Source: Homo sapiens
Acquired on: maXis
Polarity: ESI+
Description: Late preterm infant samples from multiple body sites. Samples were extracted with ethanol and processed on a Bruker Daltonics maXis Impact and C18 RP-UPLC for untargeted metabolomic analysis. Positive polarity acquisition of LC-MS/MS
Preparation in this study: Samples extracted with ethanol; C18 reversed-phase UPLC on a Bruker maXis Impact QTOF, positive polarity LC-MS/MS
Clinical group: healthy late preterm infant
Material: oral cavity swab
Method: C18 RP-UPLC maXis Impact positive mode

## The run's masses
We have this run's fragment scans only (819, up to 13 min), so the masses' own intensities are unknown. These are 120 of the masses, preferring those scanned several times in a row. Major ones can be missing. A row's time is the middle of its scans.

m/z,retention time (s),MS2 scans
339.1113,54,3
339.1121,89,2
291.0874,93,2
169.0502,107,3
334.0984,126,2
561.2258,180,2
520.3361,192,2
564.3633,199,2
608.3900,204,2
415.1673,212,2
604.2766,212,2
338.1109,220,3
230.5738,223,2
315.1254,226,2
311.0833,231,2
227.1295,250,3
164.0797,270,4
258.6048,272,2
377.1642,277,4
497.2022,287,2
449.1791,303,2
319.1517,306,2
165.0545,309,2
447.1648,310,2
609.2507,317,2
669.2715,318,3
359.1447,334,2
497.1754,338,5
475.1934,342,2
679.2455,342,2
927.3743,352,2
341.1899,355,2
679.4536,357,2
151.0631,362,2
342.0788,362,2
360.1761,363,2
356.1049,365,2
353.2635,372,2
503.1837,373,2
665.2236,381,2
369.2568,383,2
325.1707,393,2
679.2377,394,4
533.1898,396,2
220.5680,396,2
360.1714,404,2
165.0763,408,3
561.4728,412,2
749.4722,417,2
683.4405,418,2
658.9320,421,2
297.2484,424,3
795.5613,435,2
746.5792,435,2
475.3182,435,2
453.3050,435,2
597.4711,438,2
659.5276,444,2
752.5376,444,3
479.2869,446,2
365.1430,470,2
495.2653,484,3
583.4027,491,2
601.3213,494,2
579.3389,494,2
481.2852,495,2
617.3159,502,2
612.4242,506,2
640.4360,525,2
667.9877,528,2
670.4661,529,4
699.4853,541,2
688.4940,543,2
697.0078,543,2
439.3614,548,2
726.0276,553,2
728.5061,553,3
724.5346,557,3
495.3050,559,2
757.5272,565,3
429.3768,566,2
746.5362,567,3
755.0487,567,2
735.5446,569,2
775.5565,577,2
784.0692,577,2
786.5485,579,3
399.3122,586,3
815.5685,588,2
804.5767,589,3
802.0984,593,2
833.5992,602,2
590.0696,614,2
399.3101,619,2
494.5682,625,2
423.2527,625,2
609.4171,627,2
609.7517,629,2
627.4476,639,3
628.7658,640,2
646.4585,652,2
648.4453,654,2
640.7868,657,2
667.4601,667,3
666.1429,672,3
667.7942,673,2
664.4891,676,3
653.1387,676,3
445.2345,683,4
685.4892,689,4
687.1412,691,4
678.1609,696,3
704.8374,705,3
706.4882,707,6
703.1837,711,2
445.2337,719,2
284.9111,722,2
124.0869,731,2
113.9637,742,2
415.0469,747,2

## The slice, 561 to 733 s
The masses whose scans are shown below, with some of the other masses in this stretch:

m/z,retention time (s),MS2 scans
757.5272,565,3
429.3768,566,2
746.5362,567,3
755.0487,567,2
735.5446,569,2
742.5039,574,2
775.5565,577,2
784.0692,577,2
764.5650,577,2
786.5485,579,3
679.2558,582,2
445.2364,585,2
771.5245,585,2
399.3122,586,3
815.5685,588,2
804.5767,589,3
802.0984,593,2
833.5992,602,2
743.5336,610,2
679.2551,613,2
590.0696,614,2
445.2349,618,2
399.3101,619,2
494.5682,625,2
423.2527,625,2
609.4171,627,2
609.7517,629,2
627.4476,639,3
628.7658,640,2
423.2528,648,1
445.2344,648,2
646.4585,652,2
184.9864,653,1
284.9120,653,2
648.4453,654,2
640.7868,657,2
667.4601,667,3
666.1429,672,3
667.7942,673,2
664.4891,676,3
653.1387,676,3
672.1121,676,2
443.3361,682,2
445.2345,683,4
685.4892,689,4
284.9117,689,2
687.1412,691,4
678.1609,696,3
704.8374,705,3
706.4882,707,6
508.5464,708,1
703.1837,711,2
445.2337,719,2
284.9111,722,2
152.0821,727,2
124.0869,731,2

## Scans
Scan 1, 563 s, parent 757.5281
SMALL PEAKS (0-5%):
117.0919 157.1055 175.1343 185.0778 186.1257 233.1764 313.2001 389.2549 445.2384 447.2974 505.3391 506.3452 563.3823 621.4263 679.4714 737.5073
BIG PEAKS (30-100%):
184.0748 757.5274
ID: Best ion formula, uncertain: C42H75N2NaO6P+. Another ion of the same compound would help confirm this.
Assigned peaks: 117.0919 C6H13O2+; 175.1343 C9H19O3+; 757.5274 precursor

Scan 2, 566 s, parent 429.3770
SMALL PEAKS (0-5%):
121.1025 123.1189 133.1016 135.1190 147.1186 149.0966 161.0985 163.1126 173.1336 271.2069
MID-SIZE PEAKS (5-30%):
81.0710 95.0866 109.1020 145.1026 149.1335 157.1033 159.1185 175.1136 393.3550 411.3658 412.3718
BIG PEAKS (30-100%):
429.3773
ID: [M+H]+ of C29H48O2; a weak lead is CCC(CCC(C)C1CCC2C3C(=O)C=C4CC(O)CCC4(C)C3CCC12C)C(C)C or something close to it. Class: Steroids and steroid derivatives.
Assigned peaks: 81.0710 C6H9+; 95.0866 C7H11+; 109.1020 C8H13+; 121.1025 C9H13+; 123.1189 C9H15+; 133.1016 C10H13+; 135.1190 C10H15+; 145.1026 C11H13+; 147.1186 C11H15+; 149.0966 C10H13O+; 149.1335 C11H17+; 157.1033 C12H13+; 159.1185 C12H15+; 161.0985 C11H13O+; 163.1126 C11H15O+; 173.1336 C13H17+; 175.1136 C12H15O+; 271.2069 C19H27O+; 393.3550 C29H45+ (loss of 2 H2O); 411.3658 C29H47O+ (loss of H2O); 429.3773 precursor
Ranked candidates for C29H48O2 [M+H]+: CCC(CCC(C)C1CCC2C3C(=O)C=C4CC(O)CCC4(C)C3CCC12C)C(C)C: 0.24; 6alpha-hydroxystigmast-4-en-3-one, CCC(CCC(C)C1CCC2C3CC(O)C4=CC(=O)CCC4(C)C3CCC12C)C(C)C: 0.10; CCC(CCC(C)C1CCC2C3C(C=O)=C4CC(O)CCC4(C)C3CCC12C)C(C)C: 0.05; none of these: 0.61

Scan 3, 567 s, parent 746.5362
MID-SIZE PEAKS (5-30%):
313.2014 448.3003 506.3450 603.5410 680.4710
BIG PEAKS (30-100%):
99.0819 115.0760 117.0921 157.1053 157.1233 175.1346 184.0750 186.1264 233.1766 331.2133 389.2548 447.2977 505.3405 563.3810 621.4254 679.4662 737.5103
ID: No annotation.

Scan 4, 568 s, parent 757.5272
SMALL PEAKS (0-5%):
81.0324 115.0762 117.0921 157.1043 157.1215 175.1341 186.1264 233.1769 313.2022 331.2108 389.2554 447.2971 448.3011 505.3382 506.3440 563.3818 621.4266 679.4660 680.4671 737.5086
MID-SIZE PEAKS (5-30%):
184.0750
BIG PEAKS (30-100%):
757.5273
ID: Best ion formula, uncertain: C42H75N2NaO6P+. Another ion of the same compound would help confirm this.
Assigned peaks: 115.0762 C6H11O2+; 117.0921 C6H13O2+; 157.1215 C9H17O2+; 175.1341 C9H19O3+; 757.5273 precursor

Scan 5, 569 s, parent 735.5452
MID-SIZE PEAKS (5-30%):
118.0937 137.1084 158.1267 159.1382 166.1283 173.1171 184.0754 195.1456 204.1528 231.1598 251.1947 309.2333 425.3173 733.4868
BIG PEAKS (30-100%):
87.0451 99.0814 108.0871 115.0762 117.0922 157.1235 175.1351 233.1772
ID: Best ion formula, uncertain: C42H76N2O6P+. A better scan would help confirm this.
Assigned peaks: 87.0451 C4H7O2+; 99.0814 C6H11O+; 115.0762 C6H11O2+; 117.0922 C6H13O2+; 157.1235 C9H17O2+; 159.1382 C9H19O2+; 173.1171 C9H17O3+

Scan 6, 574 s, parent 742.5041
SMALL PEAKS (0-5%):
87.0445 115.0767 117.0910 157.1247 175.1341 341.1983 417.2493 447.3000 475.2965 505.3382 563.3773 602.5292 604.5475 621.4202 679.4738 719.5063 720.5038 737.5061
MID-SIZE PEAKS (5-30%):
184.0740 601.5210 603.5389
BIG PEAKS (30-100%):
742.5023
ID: Low-mass fragments fit 157.1247 C9H17O2+, 87.0445 C4H7O2+. Candidate ion formulas, none certain: C40H73NO9P+ 0.38.

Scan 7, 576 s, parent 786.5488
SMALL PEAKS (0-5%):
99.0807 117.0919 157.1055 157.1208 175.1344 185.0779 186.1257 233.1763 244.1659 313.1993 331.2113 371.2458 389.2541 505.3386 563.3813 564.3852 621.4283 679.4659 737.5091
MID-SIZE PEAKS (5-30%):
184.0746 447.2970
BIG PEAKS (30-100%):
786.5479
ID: Best ion formula, uncertain: C44H78NNaO7P+. Another ion of the same compound would help confirm this.
Assigned peaks: 99.0807 C6H11O+; 117.0919 C6H13O2+; 175.1344 C9H19O3+; 186.1257 C11H17NNa+; 233.1763 C12H25O4+; 244.1659 C14H23NNaO+; 786.5479 precursor

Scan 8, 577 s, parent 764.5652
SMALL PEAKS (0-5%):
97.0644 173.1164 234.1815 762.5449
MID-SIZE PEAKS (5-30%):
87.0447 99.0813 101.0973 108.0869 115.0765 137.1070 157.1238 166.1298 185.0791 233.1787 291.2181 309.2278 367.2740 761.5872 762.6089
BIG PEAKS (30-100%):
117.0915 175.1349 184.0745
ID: Tentatively the lipid PC O-36:6 (C44H78NO7P, [M+H]+). A better scan would help confirm this.
Assigned peaks: 87.0447 C4H7O2+; 97.0644 C6H9O+; 99.0813 C6H11O+; 101.0973 C6H13O+; 115.0765 C6H11O2+; 117.0915 C6H13O2+; 157.1238 C9H17O2+; 173.1164 C9H17O3+; 175.1349 C9H19O3+

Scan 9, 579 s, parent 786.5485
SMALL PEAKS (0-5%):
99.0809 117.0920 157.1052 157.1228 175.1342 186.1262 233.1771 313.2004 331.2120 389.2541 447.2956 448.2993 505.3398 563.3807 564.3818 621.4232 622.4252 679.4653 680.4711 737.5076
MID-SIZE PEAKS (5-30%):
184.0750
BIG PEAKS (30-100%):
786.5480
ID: Comes out with scan 8, and together they fit one molecule, C44H78NO7P, as [M+H]+ there and [M+Na]+ here. The ion is then C44H78NNaO7P+.
Assigned peaks: 99.0809 C6H11O+; 117.0920 C6H13O2+; 157.1228 C9H17O2+; 175.1342 C9H19O3+; 233.1771 C12H25O4+; 786.5480 precursor

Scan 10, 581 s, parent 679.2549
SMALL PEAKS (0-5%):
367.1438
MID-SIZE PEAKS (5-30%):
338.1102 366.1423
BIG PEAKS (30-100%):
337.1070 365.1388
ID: Candidate ion formulas, none certain: C40H39O10+ 0.20.

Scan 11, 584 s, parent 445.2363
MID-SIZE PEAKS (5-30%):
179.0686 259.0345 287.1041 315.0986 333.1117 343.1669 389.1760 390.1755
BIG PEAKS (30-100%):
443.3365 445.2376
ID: Best ion formula, uncertain: C20H39NaO7P+. A better scan would help confirm this.

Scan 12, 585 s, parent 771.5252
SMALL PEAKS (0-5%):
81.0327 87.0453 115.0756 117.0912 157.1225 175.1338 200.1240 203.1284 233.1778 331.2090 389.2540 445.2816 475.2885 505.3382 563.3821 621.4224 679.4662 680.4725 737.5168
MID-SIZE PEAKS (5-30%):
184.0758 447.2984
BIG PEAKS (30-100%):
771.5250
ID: Low-mass fragments fit 87.0453 C4H7O2+.

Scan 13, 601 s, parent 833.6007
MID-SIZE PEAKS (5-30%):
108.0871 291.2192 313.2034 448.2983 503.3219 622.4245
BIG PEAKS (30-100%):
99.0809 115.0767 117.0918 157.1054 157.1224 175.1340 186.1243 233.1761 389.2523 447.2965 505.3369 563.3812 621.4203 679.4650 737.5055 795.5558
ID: No confident match or formula.

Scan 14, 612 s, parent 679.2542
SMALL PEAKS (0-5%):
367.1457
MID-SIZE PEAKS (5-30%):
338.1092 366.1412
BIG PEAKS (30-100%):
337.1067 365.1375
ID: Candidate ion formulas, none certain: C40H39O10+ 0.15.

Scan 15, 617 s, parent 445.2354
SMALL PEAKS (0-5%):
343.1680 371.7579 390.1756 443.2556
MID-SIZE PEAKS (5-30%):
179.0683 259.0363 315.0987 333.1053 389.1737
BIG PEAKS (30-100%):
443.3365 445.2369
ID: Best ion formula, uncertain: C20H39NaO7P+.

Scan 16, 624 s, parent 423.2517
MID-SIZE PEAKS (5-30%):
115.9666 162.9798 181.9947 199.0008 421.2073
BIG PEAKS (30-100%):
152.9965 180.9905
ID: C20H40O7P+; most likely C20H39O7P as [M+H]+. No structure assigned. A better scan would help confirm this.
Assigned peaks: 152.9965 C3H6O5P+; 162.9798 C4H4O5P+; 180.9905 C4H6O6P+; 199.0008 C4H8O7P+
Ranked candidates for C20H39O7P [M+H]+: dibutyl 2-dibutoxyphosphorylbutanedioate, CCCCOC(=O)CC(C(=O)OCCCC)P(=O)(OCCCC)OCCCC: 0.30; (1,4-dioctoxy-1,4-dioxobutan-2-yl)phosphonic acid, CCCCCCCCOC(=O)CC(C(=O)OCCCCCCCC)P(=O)(O)O: 0.11; none of these: 0.59

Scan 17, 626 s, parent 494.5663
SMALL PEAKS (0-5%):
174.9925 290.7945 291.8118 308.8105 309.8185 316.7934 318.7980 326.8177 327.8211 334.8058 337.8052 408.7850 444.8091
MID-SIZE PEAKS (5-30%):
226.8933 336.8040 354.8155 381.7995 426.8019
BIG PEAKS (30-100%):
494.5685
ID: Likely inorganic or metal-containing ion.

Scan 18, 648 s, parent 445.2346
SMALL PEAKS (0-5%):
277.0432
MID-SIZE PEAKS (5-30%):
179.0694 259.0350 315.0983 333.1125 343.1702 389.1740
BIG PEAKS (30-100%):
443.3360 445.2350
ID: Best ion formula, uncertain: C20H39NaO7P+.

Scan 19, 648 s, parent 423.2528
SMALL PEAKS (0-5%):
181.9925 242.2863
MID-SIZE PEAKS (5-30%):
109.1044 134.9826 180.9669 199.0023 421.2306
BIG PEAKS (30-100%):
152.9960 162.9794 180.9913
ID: [M+H]+ of C20H39O7P; best candidate, uncertain: dibutyl 2-dibutoxyphosphorylbutanedioate, CCCCOC(=O)CC(C(=O)OCCCC)P(=O)(OCCCC)OCCCC. A better scan would help confirm this.
Assigned peaks: 152.9960 C3H6O5P+; 162.9794 C4H4O5P+; 180.9913 C4H6O6P+
Ranked candidates for C20H39O7P [M+H]+: dibutyl 2-dibutoxyphosphorylbutanedioate, CCCCOC(=O)CC(C(=O)OCCCC)P(=O)(OCCCC)OCCCC: 0.55; none of these: 0.45

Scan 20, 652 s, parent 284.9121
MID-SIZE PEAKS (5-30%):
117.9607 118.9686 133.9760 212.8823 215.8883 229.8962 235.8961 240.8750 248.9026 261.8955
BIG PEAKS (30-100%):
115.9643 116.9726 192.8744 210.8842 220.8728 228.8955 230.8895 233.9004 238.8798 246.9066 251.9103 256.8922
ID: Likely inorganic or metal-containing ion.

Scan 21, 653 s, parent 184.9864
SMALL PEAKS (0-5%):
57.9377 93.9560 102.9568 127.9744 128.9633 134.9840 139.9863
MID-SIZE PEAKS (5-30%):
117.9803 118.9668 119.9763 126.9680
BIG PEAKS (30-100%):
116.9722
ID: Likely inorganic or metal-containing ion.

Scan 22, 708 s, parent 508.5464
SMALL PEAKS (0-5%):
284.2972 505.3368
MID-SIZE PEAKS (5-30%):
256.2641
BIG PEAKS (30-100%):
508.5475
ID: C34H70NO+; most likely C34H69NO as [M+H]+. No structure assigned.
Assigned peaks: 256.2641 C16H34NO+; 284.2972 C18H38NO+; 508.5475 precursor
Ranked candidates for C34H69NO [M+H]+: N-octadecylhexadecanamide, CCCCCCCCCCCCCCCCCCNC(=O)CCCCCCCCCCCCCCC: 0.46; none of these: 0.54

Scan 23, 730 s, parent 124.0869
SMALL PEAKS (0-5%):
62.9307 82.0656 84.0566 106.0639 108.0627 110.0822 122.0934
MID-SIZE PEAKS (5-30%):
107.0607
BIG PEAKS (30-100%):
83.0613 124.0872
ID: The ion is C6H10N3+. Class: Diazines.
Assigned peaks: 82.0656 C5H8N+ (loss of CH2N2); 83.0613 C4H7N2+ (loss of C2H3N); 84.0566 C3H6N3+ (loss of C3H4); 107.0607 C6H7N2+ (loss of NH3); 124.0872 precursor

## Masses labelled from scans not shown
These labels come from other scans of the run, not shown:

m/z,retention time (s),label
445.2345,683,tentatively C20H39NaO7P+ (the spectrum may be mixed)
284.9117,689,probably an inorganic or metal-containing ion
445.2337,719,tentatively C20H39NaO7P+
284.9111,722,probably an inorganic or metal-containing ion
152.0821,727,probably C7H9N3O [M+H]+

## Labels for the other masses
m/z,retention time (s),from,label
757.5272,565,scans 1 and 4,tentatively C42H75N2NaO6P+
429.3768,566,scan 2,"tentatively CCC(CCC(C)C1CCC2C3C(=O)C=C4CC(O)CCC4(C)C3CCC12C)C(C)C or an isomer, C29H48O2 [M+H]+"
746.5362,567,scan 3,no label
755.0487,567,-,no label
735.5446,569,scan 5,tentatively C42H76N2O6P+
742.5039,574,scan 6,no label
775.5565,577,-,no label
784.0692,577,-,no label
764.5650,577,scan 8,"tentatively PC O-36:6, C44H78NO7P [M+H]+"
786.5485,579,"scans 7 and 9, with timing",probably [M+Na]+ of the molecule that gives 764.5650 (tentatively PC O-36:6)
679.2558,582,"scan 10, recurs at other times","no label (perhaps background, or a peak's tail)"
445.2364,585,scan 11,tentatively C20H39NaO7P+
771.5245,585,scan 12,no label
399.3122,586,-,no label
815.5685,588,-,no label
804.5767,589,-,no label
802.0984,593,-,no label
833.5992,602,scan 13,no label
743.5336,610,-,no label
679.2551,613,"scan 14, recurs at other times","no label (perhaps background, or a peak's tail)"
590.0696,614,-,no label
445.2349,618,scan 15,tentatively C20H39NaO7P+
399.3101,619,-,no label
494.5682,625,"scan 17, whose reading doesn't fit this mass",no label
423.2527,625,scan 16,probably C20H39O7P [M+H]+
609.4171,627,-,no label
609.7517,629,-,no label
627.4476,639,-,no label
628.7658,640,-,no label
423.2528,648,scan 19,"tentatively dibutyl 2-dibutoxyphosphorylbutanedioate, C20H39O7P [M+H]+, usually a lab contaminant"
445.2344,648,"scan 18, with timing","probably [M+Na]+ of the molecule that gives 423.2528 (tentatively dibutyl 2-dibutoxyphosphorylbutanedioate), usually a lab contaminant"
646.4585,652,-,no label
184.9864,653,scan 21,probably an inorganic or metal-containing ion
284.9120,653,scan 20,probably an inorganic or metal-containing ion
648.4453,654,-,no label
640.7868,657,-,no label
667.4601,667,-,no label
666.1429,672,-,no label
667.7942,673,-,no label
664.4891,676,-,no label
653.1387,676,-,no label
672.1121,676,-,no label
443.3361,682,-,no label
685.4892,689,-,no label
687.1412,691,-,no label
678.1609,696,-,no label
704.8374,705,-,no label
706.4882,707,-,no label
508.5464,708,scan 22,probably C34H69NO [M+H]+
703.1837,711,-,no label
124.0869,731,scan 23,C6H10N3+

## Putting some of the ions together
- At 577 s, 2 masses probably come from one molecule, tentatively PC O-36:6 (C44H78NO7P): 764.5650 [M+H]+ and 786.5485 [M+Na]+.
- At 648 s, 2 masses probably come from one molecule, tentatively dibutyl 2-dibutoxyphosphorylbutanedioate (C20H39O7P), usually a lab contaminant: 423.2528 [M+H]+ and 445.2344 [M+Na]+.